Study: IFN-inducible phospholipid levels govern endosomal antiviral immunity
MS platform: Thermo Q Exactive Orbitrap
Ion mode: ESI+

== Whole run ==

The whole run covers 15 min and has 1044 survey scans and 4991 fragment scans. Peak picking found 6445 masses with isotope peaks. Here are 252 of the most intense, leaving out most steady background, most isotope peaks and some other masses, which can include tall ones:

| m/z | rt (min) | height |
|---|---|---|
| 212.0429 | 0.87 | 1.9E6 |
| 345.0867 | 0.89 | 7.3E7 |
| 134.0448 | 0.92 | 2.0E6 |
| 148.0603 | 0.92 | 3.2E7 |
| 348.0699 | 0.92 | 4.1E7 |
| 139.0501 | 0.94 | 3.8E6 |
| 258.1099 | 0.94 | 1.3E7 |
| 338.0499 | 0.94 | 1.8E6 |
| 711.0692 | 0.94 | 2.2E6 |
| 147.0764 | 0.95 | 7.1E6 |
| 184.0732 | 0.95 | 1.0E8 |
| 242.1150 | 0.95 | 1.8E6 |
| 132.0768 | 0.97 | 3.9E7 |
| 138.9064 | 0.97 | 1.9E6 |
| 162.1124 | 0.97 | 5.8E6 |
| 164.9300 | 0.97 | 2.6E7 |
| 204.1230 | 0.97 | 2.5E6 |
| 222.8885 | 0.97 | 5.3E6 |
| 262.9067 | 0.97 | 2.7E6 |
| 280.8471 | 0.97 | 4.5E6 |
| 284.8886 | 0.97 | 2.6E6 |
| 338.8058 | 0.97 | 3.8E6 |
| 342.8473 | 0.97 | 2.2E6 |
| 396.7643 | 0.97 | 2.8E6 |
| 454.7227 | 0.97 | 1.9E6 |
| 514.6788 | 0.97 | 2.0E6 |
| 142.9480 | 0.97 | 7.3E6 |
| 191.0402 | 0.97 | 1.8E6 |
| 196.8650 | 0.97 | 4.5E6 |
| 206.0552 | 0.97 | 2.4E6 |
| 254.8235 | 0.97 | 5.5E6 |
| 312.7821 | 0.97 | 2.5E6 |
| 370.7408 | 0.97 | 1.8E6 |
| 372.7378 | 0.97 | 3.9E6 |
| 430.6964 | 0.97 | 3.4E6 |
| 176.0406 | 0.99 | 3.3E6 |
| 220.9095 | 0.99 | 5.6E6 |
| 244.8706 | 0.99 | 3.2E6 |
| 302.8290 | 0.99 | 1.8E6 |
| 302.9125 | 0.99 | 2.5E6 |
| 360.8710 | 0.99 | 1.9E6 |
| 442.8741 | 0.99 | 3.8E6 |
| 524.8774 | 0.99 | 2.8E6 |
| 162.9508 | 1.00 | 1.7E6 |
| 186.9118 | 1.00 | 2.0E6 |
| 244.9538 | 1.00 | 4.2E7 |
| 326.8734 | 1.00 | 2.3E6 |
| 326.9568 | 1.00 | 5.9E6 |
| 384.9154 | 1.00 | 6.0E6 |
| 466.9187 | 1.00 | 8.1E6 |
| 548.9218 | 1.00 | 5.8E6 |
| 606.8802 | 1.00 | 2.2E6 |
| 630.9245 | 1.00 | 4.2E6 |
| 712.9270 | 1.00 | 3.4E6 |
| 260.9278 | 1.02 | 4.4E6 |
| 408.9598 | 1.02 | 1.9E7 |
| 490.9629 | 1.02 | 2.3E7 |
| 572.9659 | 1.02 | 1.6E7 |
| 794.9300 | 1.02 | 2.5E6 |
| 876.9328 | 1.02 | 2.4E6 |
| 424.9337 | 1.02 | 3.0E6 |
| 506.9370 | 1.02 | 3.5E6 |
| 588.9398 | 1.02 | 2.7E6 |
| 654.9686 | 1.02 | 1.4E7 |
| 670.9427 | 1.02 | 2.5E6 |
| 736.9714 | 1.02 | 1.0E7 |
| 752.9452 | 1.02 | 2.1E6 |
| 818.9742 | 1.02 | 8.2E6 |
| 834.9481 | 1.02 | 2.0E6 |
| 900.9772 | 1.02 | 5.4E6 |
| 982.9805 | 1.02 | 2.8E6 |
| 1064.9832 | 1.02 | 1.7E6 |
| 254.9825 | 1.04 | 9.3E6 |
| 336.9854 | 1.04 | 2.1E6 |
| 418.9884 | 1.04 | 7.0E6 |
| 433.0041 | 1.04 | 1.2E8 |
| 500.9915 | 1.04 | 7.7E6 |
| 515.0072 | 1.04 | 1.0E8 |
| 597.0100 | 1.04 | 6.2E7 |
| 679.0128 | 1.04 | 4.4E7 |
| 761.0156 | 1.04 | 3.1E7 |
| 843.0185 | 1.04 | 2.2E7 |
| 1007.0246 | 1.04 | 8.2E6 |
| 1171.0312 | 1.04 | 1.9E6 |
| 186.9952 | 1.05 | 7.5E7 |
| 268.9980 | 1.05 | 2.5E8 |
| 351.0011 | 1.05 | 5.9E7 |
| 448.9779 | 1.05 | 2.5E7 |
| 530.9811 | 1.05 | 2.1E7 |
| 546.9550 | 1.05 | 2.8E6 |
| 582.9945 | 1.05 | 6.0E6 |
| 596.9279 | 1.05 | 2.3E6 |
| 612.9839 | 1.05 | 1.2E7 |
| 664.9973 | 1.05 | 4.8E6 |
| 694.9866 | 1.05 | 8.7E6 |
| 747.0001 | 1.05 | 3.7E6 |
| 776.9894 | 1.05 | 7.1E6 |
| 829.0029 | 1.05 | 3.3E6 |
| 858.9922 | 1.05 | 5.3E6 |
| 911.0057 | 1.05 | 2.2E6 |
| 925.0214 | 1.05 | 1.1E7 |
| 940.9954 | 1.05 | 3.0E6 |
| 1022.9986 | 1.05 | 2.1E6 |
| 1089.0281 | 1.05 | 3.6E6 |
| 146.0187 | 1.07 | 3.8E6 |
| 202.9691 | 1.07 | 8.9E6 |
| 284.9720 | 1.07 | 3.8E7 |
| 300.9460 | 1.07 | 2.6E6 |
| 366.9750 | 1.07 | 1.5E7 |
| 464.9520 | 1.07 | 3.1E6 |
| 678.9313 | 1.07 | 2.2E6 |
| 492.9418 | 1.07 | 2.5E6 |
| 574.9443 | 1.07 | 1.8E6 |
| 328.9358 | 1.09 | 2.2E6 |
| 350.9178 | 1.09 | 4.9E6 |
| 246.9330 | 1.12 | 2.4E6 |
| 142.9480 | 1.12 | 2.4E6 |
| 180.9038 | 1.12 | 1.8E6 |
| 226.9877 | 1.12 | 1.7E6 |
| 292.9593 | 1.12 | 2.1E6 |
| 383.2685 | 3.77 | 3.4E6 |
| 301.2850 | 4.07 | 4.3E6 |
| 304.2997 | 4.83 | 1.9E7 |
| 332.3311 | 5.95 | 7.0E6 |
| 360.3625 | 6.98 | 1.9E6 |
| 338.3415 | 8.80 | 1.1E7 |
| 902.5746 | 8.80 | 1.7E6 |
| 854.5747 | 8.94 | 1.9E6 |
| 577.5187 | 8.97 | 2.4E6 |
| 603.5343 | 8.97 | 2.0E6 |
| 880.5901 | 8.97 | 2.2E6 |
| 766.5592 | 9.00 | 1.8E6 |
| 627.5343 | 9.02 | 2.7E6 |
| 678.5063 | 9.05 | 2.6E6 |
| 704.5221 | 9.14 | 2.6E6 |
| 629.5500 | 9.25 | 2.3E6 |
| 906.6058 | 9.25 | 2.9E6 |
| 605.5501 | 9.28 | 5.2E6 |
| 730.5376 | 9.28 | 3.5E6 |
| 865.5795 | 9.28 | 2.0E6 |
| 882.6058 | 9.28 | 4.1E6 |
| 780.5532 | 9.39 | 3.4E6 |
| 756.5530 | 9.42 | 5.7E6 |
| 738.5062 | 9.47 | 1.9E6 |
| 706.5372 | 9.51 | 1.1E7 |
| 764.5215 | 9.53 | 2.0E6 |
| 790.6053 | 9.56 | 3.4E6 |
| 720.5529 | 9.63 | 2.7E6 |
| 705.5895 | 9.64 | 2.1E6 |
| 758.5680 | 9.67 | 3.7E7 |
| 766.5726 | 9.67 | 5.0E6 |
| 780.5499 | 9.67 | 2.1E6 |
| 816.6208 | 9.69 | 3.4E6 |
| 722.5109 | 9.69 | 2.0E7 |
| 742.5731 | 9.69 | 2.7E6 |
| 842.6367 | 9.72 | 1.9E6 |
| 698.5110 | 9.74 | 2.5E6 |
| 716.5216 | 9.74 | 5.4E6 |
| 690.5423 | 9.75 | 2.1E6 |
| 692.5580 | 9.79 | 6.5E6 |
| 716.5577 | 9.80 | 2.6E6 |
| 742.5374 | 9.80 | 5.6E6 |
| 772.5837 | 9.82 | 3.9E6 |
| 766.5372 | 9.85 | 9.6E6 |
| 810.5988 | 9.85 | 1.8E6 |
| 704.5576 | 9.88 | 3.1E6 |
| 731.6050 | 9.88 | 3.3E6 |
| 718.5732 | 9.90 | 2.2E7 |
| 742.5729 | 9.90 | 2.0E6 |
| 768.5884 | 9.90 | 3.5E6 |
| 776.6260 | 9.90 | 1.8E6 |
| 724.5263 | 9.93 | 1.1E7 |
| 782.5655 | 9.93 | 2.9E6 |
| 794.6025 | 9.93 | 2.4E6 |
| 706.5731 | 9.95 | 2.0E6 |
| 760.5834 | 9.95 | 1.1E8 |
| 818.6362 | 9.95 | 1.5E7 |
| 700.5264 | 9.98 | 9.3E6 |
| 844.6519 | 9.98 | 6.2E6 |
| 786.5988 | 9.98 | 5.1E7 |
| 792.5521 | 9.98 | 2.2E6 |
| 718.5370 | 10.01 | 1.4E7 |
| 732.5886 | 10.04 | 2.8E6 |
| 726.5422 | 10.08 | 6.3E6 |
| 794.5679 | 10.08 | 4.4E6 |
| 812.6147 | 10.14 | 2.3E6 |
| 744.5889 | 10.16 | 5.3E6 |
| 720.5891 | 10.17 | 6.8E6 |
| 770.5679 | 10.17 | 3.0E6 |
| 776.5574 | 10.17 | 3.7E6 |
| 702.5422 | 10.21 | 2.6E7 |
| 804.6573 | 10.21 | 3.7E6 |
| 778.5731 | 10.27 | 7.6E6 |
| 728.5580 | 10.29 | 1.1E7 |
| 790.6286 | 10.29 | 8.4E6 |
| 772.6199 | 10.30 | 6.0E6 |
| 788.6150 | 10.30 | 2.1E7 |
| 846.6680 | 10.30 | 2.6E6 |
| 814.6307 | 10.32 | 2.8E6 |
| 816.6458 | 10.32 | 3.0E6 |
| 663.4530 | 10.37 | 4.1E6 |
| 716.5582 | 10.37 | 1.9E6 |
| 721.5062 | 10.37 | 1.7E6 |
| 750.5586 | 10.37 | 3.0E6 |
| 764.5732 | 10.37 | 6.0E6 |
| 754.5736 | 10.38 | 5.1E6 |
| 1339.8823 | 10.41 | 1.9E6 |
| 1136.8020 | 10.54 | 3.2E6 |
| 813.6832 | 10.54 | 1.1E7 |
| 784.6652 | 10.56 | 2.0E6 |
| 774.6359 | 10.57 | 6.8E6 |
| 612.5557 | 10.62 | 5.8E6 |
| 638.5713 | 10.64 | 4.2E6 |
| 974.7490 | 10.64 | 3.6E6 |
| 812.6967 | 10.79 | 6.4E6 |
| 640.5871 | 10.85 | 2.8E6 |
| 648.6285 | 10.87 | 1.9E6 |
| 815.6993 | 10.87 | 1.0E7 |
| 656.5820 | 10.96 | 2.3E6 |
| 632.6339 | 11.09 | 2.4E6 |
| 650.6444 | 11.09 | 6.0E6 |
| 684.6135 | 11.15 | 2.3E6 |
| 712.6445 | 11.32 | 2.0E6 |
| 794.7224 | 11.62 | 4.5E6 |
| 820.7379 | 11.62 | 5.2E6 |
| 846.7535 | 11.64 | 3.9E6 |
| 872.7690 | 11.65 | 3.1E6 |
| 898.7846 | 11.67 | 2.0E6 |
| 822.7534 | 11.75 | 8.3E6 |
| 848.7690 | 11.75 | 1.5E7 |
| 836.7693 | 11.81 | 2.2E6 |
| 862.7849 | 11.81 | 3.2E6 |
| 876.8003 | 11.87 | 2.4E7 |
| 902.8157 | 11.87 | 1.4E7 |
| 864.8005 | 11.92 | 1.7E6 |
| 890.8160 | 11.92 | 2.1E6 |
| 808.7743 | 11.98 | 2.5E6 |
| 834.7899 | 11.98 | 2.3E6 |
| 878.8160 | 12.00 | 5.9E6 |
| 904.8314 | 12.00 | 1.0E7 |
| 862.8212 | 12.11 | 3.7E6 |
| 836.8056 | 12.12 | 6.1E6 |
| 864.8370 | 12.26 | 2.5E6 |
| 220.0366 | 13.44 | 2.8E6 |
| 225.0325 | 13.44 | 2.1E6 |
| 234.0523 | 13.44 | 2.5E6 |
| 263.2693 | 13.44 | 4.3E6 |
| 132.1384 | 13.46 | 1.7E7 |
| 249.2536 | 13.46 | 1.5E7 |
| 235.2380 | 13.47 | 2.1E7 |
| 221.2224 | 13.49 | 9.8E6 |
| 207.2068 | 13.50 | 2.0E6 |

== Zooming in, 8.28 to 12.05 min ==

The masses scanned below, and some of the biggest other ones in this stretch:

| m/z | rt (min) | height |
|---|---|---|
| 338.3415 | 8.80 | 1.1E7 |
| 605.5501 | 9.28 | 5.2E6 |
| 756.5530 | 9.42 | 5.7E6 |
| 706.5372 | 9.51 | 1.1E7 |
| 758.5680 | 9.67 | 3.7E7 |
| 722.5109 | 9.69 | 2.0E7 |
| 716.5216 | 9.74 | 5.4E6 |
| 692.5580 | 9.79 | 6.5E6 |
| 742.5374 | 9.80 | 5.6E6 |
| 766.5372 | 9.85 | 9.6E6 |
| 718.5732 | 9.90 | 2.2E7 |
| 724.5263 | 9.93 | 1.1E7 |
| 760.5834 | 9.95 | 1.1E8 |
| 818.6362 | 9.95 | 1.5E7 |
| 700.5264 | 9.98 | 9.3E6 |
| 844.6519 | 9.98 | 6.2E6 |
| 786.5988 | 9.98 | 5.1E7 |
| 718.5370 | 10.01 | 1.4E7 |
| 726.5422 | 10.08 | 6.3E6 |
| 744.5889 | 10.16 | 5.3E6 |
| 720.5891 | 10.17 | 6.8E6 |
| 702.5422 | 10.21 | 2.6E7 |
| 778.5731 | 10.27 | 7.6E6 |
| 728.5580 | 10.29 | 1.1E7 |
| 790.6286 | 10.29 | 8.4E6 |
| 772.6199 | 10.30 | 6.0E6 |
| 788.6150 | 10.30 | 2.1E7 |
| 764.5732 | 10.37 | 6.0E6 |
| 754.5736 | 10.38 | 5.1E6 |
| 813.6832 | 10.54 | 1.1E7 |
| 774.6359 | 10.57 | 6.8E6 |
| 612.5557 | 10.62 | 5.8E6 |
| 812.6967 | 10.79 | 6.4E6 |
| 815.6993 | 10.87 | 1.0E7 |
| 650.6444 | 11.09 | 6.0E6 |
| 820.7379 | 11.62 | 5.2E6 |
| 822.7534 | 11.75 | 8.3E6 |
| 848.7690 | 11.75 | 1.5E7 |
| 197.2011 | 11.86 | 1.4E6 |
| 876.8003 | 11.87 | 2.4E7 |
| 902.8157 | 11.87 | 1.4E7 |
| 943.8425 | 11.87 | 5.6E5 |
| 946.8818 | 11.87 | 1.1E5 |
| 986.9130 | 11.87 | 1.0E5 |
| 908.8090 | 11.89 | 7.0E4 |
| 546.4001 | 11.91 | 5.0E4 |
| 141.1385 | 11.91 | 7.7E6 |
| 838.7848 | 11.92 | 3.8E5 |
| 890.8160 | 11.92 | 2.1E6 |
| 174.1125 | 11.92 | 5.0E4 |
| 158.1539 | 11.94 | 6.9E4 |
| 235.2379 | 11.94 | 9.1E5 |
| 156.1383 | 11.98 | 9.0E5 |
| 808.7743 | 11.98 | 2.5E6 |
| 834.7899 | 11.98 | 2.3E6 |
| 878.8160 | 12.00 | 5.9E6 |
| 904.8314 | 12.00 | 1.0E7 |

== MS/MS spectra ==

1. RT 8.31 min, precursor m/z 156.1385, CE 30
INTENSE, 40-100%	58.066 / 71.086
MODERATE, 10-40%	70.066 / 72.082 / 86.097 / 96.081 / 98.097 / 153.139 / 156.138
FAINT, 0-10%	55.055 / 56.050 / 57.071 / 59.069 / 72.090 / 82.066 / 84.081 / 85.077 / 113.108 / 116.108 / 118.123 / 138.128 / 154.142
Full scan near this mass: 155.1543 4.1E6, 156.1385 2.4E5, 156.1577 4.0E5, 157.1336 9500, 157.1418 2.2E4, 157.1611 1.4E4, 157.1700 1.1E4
C9H18NO+; most likely C9H17NO as [M+H]+. No structure assigned.
Assigned peaks:
  m/z 156.138 C9H18NO+ precursor
  m/z 138.128 C9H16N+ (H2O lost)
  m/z 98.097 C6H12N+ (C3H6O lost)
  m/z 96.081 C6H10N+ (C3H8O lost)
  m/z 86.097 C5H12N+ (C4H6O lost)
  m/z 84.081 C5H10N+ (C4H8O lost)
  m/z 72.082 C4H10N+ (C5H8O lost)
  m/z 71.086 C5H11+ (C4H7NO lost)
  m/z 70.066 C4H8N+ (C5H10O lost)
  m/z 58.066 C3H8N+ (C6H10O lost)
  m/z 57.071 C4H9+ (C5H9NO lost)

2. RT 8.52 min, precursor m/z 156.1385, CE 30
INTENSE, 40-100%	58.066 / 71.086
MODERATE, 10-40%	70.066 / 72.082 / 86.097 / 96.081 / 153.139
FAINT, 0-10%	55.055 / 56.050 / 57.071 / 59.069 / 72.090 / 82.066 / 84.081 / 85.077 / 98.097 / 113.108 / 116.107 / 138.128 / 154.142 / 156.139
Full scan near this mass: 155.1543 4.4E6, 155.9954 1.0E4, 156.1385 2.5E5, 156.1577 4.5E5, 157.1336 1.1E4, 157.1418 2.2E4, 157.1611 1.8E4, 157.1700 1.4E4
C9H18NO+; most likely C9H17NO as [M+H]+. No structure assigned.
Assigned peaks:
  m/z 156.139 C9H18NO+ precursor
  m/z 138.128 C9H16N+ (H2O lost)
  m/z 98.097 C6H12N+ (C3H6O lost)
  m/z 96.081 C6H10N+ (C3H8O lost)
  m/z 86.097 C5H12N+ (C4H6O lost)
  m/z 84.081 C5H10N+ (C4H8O lost)
  m/z 72.082 C4H10N+ (C5H8O lost)
  m/z 71.086 C5H11+ (C4H7NO lost)
  m/z 70.066 C4H8N+ (C5H10O lost)
  m/z 58.066 C3H8N+ (C6H10O lost)
  m/z 57.071 C4H9+ (C5H9NO lost)

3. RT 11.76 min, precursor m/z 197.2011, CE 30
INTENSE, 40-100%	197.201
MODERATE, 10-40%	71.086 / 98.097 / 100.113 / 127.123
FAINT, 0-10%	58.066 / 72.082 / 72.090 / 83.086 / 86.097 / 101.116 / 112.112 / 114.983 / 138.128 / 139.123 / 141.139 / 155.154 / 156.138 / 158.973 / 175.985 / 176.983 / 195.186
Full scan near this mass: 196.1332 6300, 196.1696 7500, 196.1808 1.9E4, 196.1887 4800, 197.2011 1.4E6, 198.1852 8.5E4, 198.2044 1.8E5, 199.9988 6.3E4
C12H25N2+; most likely C12H24N2 as [M+H]+. No structure assigned.
Assigned peaks:
  m/z 197.201 C12H25N2+ precursor
  m/z 155.154 C9H19N2+ (C3H6 lost)
  m/z 141.139 C8H17N2+ (C4H8 lost)
  m/z 139.123 C8H15N2+ (C4H10 lost)
  m/z 138.128 C9H16N+ (C3H9N lost)
  m/z 127.123 C7H15N2+ (C5H10 lost)
  m/z 112.112 C7H14N+ (C5H11N lost)
  m/z 100.113 C6H14N+ (C6H11N lost)
  m/z 98.097 C6H12N+ (C6H13N lost)
  m/z 86.097 C5H12N+
  m/z 83.086 C6H11+
  m/z 72.082 C4H10N+
  m/z 71.086 C5H11+
  m/z 58.066 C3H8N+

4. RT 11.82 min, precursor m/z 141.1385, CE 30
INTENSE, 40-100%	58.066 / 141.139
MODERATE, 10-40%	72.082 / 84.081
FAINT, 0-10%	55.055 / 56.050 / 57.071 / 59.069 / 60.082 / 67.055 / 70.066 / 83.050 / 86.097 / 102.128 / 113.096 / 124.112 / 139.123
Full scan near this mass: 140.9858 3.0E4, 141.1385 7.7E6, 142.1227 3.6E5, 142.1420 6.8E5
C8H17N2+; most likely C8H16N2 as [M+H]+. No structure assigned.
Assigned peaks:
  m/z 141.139 C8H17N2+ precursor
  m/z 102.128 C6H16N+ (C2HN lost)
  m/z 86.097 C5H12N+ (C3H5N lost)
  m/z 84.081 C5H10N+ (C3H7N lost)
  m/z 72.082 C4H10N+ (C4H7N lost)
  m/z 70.066 C4H8N+ (C4H9N lost)
  m/z 58.066 C3H8N+ (C5H9N lost)
  m/z 57.071 C4H9+ (C4H8N2 lost)
  m/z 56.050 C3H6N+ (C5H11N lost)

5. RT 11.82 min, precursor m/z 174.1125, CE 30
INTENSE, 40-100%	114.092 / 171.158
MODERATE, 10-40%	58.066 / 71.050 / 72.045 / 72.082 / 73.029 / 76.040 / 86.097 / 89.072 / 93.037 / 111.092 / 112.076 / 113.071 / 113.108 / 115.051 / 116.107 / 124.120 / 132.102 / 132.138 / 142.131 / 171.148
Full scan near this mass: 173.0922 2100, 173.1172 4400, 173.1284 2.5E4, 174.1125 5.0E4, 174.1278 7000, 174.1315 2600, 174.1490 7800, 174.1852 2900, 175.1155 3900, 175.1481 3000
C8H16NO3+; most likely C8H15NO3 as [M+H]+. No structure assigned.
Assigned peaks:
  m/z 132.102 C6H14NO2+ (C2H2O lost)
  m/z 116.107 C6H14NO+ (C2H2O2 lost)
  m/z 114.092 C6H12NO+ (C2H4O2 lost)
  m/z 112.076 C6H10NO+ (C2H6O2 lost)
  m/z 86.097 C5H12N+ (C3H4O3 lost)
  m/z 76.040 C2H6NO2+ (C6H10O lost)
  m/z 73.029 C3H5O2+
  m/z 72.082 C4H10N+
  m/z 72.045 C3H6NO+
  m/z 71.050 C4H7O+
  m/z 58.066 C3H8N+

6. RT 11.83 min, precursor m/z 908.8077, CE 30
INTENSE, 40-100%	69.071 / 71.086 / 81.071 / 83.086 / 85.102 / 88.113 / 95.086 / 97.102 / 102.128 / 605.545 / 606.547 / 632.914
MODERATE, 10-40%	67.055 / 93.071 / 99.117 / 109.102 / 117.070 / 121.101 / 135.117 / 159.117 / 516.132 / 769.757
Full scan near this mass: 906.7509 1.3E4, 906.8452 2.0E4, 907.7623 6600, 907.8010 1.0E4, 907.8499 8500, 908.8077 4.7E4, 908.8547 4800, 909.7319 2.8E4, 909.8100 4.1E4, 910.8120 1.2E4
Ion formula probably C59H106NO5+. Another ion of the same compound would help confirm this.
Assigned peaks:
  m/z 606.547 C38H72NO4+
  m/z 159.117 C12H15+
  m/z 135.117 C10H15+
  m/z 121.101 C9H13+
  m/z 117.070 C9H9+
  m/z 109.102 C8H13+
  m/z 102.128 C6H16N+
  m/z 99.117 C7H15+
  m/z 97.102 C7H13+
  m/z 95.086 C7H11+
  m/z 93.071 C7H9+
  m/z 88.113 C5H14N+
  m/z 85.102 C6H13+
  m/z 83.086 C6H11+
  m/z 81.071 C6H9+
  m/z 71.086 C5H11+
  m/z 69.071 C5H9+
  m/z 67.055 C5H7+

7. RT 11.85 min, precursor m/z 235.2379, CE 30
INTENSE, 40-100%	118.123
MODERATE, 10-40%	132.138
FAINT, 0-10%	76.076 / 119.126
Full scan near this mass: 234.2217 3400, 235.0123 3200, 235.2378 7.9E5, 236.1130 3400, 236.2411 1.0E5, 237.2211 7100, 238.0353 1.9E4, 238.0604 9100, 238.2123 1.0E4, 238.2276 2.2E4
Ion formula probably C12H31N2O2+. This spectrum alone may not be enough to confirm it.
Assigned peaks:
  m/z 132.138 C7H18NO+
  m/z 118.123 C6H16NO+

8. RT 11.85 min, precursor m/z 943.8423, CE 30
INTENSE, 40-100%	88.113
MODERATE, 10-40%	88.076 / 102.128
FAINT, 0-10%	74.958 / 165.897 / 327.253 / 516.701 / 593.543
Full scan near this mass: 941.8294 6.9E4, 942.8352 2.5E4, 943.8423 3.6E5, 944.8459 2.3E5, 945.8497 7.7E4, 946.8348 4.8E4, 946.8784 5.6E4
Ion formula probably C59H111N2O6+. Another ion of the same compound would help confirm this.
Assigned peaks:
  m/z 102.128 C6H16N+
  m/z 88.113 C5H14N+
  m/z 88.076 C4H10NO+

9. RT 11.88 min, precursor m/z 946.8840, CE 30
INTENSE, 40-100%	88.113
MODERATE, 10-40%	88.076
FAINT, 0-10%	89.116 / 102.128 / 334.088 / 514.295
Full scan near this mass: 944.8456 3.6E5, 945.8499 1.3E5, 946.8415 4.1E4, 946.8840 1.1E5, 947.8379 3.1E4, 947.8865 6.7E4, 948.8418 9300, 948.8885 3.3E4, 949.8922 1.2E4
The ion is C60H116NO6+.

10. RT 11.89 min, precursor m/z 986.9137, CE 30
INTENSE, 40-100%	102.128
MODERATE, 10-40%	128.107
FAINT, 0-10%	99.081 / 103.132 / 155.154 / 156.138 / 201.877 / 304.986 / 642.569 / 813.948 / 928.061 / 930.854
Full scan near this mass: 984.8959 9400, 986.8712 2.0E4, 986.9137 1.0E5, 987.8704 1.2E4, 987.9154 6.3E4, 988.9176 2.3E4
Low-mass fragments fit 102.128 C6H16N+, 99.081 C6H11O+. No confident formula. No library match.

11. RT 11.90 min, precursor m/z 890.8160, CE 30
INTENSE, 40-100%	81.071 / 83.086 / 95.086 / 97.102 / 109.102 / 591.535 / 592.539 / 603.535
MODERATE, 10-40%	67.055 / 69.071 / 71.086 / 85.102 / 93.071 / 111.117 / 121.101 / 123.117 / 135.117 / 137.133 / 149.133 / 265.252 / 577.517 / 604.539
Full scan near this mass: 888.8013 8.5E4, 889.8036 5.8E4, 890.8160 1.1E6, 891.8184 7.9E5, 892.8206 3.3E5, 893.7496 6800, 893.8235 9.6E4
triacylglycerol; TG 53:2; C56H104O6; [M+NH4]+.
Assigned peaks:
  m/z 149.133 C11H17+
  m/z 137.133 C10H17+
  m/z 135.117 C10H15+
  m/z 123.117 C9H15+
  m/z 121.101 C9H13+
  m/z 111.117 C8H15+
  m/z 109.102 C8H13+
  m/z 97.102 C7H13+
  m/z 95.086 C7H11+
  m/z 93.071 C7H9+
  m/z 85.102 C6H13+
  m/z 83.086 C6H11+
  m/z 81.071 C6H9+
  m/z 71.086 C5H11+
  m/z 69.071 C5H9+
  m/z 67.055 C5H7+

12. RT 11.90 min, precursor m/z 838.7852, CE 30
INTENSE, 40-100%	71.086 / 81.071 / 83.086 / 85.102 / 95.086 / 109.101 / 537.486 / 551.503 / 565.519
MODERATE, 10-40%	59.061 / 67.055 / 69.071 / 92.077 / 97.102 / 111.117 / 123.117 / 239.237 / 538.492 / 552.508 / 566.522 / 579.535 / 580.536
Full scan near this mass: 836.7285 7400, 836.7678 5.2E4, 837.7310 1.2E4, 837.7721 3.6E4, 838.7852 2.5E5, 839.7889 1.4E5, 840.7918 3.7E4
Level 3: TG 49:0 | C52H100O6 | [M+NH4]+.
Assigned peaks:
  m/z 123.117 C9H15+
  m/z 111.117 C8H15+
  m/z 109.101 C8H13+
  m/z 97.102 C7H13+
  m/z 95.086 C7H11+
  m/z 85.102 C6H13+
  m/z 83.086 C6H11+
  m/z 81.071 C6H9+
  m/z 71.086 C5H11+
  m/z 69.071 C5H9+
  m/z 67.055 C5H7+

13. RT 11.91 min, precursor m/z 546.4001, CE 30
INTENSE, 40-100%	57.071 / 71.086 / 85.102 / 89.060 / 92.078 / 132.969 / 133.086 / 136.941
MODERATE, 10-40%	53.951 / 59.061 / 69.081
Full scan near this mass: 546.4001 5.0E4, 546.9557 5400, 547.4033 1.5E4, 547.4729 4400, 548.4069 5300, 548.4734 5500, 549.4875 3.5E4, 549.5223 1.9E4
Ion formula probably C29H56NO8+.
Assigned peaks:
  m/z 85.102 C6H13+
  m/z 71.086 C5H11+
  m/z 57.071 C4H9+
Chance of each structure for C29H52O8 [M+NH4]+:
  CCCCCCCCCc1ccc(OCCOCCOCCOCCOCCOCCOCCO)cc1, p=0.20
  none of these, p=0.80

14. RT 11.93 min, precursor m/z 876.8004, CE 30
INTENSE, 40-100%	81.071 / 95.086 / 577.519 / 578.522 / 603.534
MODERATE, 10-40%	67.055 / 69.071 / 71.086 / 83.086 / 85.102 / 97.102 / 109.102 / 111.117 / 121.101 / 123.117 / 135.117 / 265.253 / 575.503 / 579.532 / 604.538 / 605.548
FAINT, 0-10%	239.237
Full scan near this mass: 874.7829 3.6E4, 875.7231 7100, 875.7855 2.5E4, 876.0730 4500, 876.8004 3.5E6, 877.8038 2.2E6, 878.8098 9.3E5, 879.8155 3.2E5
triacylglycerol; TG 52:2; C55H102O6; [M+NH4]+.
Assigned peaks:
  m/z 265.253 C18H33O+
  m/z 135.117 C10H15+
  m/z 123.117 C9H15+
  m/z 121.101 C9H13+
  m/z 111.117 C8H15+
  m/z 109.102 C8H13+
  m/z 97.102 C7H13+
  m/z 95.086 C7H11+
  m/z 85.102 C6H13+
  m/z 83.086 C6H11+
  m/z 81.071 C6H9+
  m/z 71.086 C5H11+
  m/z 69.071 C5H9+
  m/z 67.055 C5H7+

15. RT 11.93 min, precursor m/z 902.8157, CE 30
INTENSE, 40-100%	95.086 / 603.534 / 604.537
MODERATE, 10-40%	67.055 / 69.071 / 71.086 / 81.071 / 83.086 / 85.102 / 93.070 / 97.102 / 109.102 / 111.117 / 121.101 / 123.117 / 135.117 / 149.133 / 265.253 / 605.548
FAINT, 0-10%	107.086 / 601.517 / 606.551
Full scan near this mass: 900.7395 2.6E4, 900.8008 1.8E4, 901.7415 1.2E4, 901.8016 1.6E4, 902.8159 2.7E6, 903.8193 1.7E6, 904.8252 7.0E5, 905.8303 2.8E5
Level 3: TG 54:3 | C57H104O6 | [M+NH4]+.
Assigned peaks:
  m/z 265.253 C18H33O+
  m/z 149.133 C11H17+
  m/z 135.117 C10H15+
  m/z 123.117 C9H15+
  m/z 121.101 C9H13+
  m/z 111.117 C8H15+
  m/z 109.102 C8H13+
  m/z 107.086 C8H11+
  m/z 97.102 C7H13+
  m/z 95.086 C7H11+
  m/z 93.070 C7H9+
  m/z 85.102 C6H13+
  m/z 83.086 C6H11+
  m/z 81.071 C6H9+
  m/z 71.086 C5H11+
  m/z 69.071 C5H9+
  m/z 67.055 C5H7+

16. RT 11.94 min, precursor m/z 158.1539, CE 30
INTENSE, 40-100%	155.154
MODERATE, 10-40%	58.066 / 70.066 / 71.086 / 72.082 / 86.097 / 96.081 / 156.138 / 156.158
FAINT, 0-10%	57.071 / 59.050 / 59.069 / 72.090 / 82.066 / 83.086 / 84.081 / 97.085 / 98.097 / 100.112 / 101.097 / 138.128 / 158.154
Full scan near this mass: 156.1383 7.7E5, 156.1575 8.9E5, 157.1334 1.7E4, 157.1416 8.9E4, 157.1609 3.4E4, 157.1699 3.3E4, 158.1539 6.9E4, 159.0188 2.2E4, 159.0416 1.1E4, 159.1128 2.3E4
C9H20NO+; most likely C9H19NO as [M+H]+. No structure assigned.
Assigned peaks:
  m/z 158.154 C9H20NO+ precursor
  m/z 98.097 C6H12N+ (C3H8O lost)
  m/z 96.081 C6H10N+
  m/z 86.097 C5H12N+ (C4H8O lost)
  m/z 72.082 C4H10N+ (C5H10O lost)
  m/z 71.086 C5H11+ (C4H9NO lost)
  m/z 70.066 C4H8N+ (C5H12O lost)
  m/z 58.066 C3H8N+

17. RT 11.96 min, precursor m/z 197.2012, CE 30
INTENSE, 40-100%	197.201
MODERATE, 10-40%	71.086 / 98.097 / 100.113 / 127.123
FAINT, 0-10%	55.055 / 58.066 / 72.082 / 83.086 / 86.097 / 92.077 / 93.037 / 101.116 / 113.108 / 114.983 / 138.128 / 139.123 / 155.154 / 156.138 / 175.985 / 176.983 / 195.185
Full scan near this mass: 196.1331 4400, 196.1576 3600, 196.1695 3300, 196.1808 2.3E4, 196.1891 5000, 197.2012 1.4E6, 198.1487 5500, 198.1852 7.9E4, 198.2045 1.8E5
C12H25N2+; most likely C12H24N2 as [M+H]+. No structure assigned.
Assigned peaks:
  m/z 197.201 C12H25N2+ precursor
  m/z 155.154 C9H19N2+ (C3H6 lost)
  m/z 139.123 C8H15N2+ (C4H10 lost)
  m/z 138.128 C9H16N+ (C3H9N lost)
  m/z 127.123 C7H15N2+ (C5H10 lost)
  m/z 113.108 C6H13N2+ (C6H12 lost)
  m/z 100.113 C6H14N+ (C6H11N lost)
  m/z 98.097 C6H12N+ (C6H13N lost)
  m/z 86.097 C5H12N+
  m/z 83.086 C6H11+
  m/z 72.082 C4H10N+
  m/z 71.086 C5H11+
  m/z 58.066 C3H8N+
  m/z 55.055 C4H7+

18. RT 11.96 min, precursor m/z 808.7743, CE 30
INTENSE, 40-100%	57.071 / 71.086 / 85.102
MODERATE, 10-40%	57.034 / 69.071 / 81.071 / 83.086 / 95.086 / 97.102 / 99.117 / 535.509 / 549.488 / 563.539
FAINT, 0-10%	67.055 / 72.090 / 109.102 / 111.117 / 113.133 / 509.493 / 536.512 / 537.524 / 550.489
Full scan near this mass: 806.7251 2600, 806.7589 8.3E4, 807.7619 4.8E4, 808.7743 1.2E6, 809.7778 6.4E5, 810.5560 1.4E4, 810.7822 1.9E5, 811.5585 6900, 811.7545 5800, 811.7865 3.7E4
C51H102NO5+; most likely C51H98O5 as [M+NH4]+. No structure assigned.
Assigned peaks:
  m/z 113.133 C8H17+
  m/z 111.117 C8H15+
  m/z 109.102 C8H13+
  m/z 99.117 C7H15+
  m/z 97.102 C7H13+
  m/z 95.086 C7H11+
  m/z 85.102 C6H13+
  m/z 83.086 C6H11+
  m/z 81.071 C6H9+
  m/z 71.086 C5H11+
  m/z 69.071 C5H9+
  m/z 67.055 C5H7+
  m/z 57.071 C4H9+
  m/z 57.034 C3H5O+

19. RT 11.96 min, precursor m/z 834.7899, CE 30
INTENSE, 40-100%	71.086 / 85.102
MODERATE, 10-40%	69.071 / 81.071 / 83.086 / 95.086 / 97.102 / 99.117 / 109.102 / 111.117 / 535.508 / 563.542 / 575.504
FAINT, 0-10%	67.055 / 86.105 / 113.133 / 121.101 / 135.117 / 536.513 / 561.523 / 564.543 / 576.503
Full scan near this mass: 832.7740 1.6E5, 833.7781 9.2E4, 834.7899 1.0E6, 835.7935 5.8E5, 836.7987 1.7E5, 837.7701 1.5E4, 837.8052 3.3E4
C53H104NO5+; most likely C53H100O5 as [M+NH4]+. No structure assigned. Class: Glycerolipids.
Assigned peaks:
  m/z 563.542 C37H71O3+
  m/z 135.117 C10H15+
  m/z 121.101 C9H13+
  m/z 113.133 C8H17+
  m/z 111.117 C8H15+
  m/z 109.102 C8H13+
  m/z 99.117 C7H15+
  m/z 97.102 C7H13+
  m/z 95.086 C7H11+
  m/z 85.102 C6H13+
  m/z 83.086 C6H11+
  m/z 81.071 C6H9+
  m/z 71.086 C5H11+
  m/z 69.071 C5H9+
  m/z 67.055 C5H7+

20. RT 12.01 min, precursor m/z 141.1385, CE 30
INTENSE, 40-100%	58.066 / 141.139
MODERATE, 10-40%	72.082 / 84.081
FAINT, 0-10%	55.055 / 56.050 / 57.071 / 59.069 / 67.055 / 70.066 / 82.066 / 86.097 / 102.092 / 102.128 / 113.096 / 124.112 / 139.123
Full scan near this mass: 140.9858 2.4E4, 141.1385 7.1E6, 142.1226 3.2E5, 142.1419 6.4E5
C8H17N2+; most likely C8H16N2 as [M+H]+. No structure assigned.
Assigned peaks:
  m/z 141.139 C8H17N2+ precursor
  m/z 102.128 C6H16N+ (C2HN lost)
  m/z 86.097 C5H12N+ (C3H5N lost)
  m/z 84.081 C5H10N+ (C3H7N lost)
  m/z 72.082 C4H10N+ (C4H7N lost)
  m/z 70.066 C4H8N+ (C4H9N lost)
  m/z 58.066 C3H8N+ (C5H9N lost)
  m/z 57.071 C4H9+ (C4H8N2 lost)
  m/z 56.050 C3H6N+ (C5H11N lost)

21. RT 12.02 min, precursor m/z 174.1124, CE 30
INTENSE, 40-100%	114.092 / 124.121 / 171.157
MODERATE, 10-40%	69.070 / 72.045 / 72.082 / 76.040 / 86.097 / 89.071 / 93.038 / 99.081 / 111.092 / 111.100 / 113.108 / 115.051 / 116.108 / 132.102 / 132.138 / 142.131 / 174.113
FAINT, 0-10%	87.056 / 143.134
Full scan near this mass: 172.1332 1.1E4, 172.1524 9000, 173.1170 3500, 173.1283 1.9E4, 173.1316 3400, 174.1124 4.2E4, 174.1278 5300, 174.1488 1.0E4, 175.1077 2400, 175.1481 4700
C8H16NO3+; most likely C8H15NO3 as [M+H]+. No structure assigned.

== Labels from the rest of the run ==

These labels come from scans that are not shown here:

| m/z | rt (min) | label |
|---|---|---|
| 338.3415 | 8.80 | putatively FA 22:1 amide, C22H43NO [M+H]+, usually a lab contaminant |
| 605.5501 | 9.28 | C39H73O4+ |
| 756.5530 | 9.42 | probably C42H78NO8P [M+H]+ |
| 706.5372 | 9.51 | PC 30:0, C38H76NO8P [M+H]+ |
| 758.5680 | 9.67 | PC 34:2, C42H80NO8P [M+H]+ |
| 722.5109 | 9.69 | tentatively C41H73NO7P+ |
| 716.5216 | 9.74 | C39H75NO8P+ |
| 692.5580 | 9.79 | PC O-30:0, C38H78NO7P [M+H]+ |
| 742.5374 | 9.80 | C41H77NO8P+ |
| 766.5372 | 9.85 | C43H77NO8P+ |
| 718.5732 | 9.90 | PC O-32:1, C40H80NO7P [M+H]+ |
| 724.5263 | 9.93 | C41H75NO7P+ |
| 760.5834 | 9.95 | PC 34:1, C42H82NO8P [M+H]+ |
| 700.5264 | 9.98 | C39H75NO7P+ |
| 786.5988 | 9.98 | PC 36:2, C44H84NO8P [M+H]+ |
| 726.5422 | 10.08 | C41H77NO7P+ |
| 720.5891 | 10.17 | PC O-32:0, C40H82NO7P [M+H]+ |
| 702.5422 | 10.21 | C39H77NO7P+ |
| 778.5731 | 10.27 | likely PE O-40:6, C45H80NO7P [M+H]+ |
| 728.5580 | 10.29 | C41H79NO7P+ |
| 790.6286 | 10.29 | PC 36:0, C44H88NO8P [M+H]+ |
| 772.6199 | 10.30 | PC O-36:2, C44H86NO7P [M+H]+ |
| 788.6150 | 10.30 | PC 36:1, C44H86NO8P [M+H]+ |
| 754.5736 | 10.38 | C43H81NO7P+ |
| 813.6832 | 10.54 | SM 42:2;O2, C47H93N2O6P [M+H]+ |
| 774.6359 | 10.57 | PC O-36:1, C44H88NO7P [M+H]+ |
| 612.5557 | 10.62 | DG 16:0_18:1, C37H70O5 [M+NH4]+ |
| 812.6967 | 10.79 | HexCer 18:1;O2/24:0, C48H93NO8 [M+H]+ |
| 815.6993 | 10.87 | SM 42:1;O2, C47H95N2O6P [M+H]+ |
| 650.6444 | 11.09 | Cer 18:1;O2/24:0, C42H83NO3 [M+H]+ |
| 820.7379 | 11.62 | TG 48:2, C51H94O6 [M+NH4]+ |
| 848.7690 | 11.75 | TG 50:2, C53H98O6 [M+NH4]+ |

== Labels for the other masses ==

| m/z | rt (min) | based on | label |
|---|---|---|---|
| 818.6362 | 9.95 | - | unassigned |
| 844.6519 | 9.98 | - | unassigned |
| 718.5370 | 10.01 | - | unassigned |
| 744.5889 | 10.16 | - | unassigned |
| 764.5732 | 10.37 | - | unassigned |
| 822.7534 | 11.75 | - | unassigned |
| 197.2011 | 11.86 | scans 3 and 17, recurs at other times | probably C12H24N2 [M+H]+ (perhaps background, or a peak's tail) |
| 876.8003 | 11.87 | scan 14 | TG 52:2, C55H102O6 [M+NH4]+ |
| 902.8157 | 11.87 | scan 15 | TG 54:3, C57H104O6 [M+NH4]+ |
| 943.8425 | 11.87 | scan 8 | tentatively C59H111N2O6+ |
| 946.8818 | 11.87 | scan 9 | C60H116NO6+ |
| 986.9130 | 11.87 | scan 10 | unassigned |
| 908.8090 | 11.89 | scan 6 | tentatively C59H106NO5+ |
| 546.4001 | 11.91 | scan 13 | tentatively C29H56NO8+ |
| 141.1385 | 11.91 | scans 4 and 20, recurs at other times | probably C8H16N2 [M+H]+ (perhaps background, or a peak's tail) |
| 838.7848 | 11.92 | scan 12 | TG 49:0, C52H100O6 [M+NH4]+ |
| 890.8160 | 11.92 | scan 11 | TG 53:2, C56H104O6 [M+NH4]+ |
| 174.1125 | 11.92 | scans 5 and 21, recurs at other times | probably C8H15NO3 [M+H]+ (perhaps background, or a peak's tail) |
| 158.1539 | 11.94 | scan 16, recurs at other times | probably C9H19NO [M+H]+ (perhaps background, or a peak's tail) |
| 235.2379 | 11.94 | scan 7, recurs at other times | tentatively C12H31N2O2+ (perhaps background, or a peak's tail) |
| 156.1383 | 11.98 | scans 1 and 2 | probably C9H17NO [M+H]+ |
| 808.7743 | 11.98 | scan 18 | probably C51H98O5 [M+NH4]+ |
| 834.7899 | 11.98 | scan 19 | probably C53H100O5 [M+NH4]+ |
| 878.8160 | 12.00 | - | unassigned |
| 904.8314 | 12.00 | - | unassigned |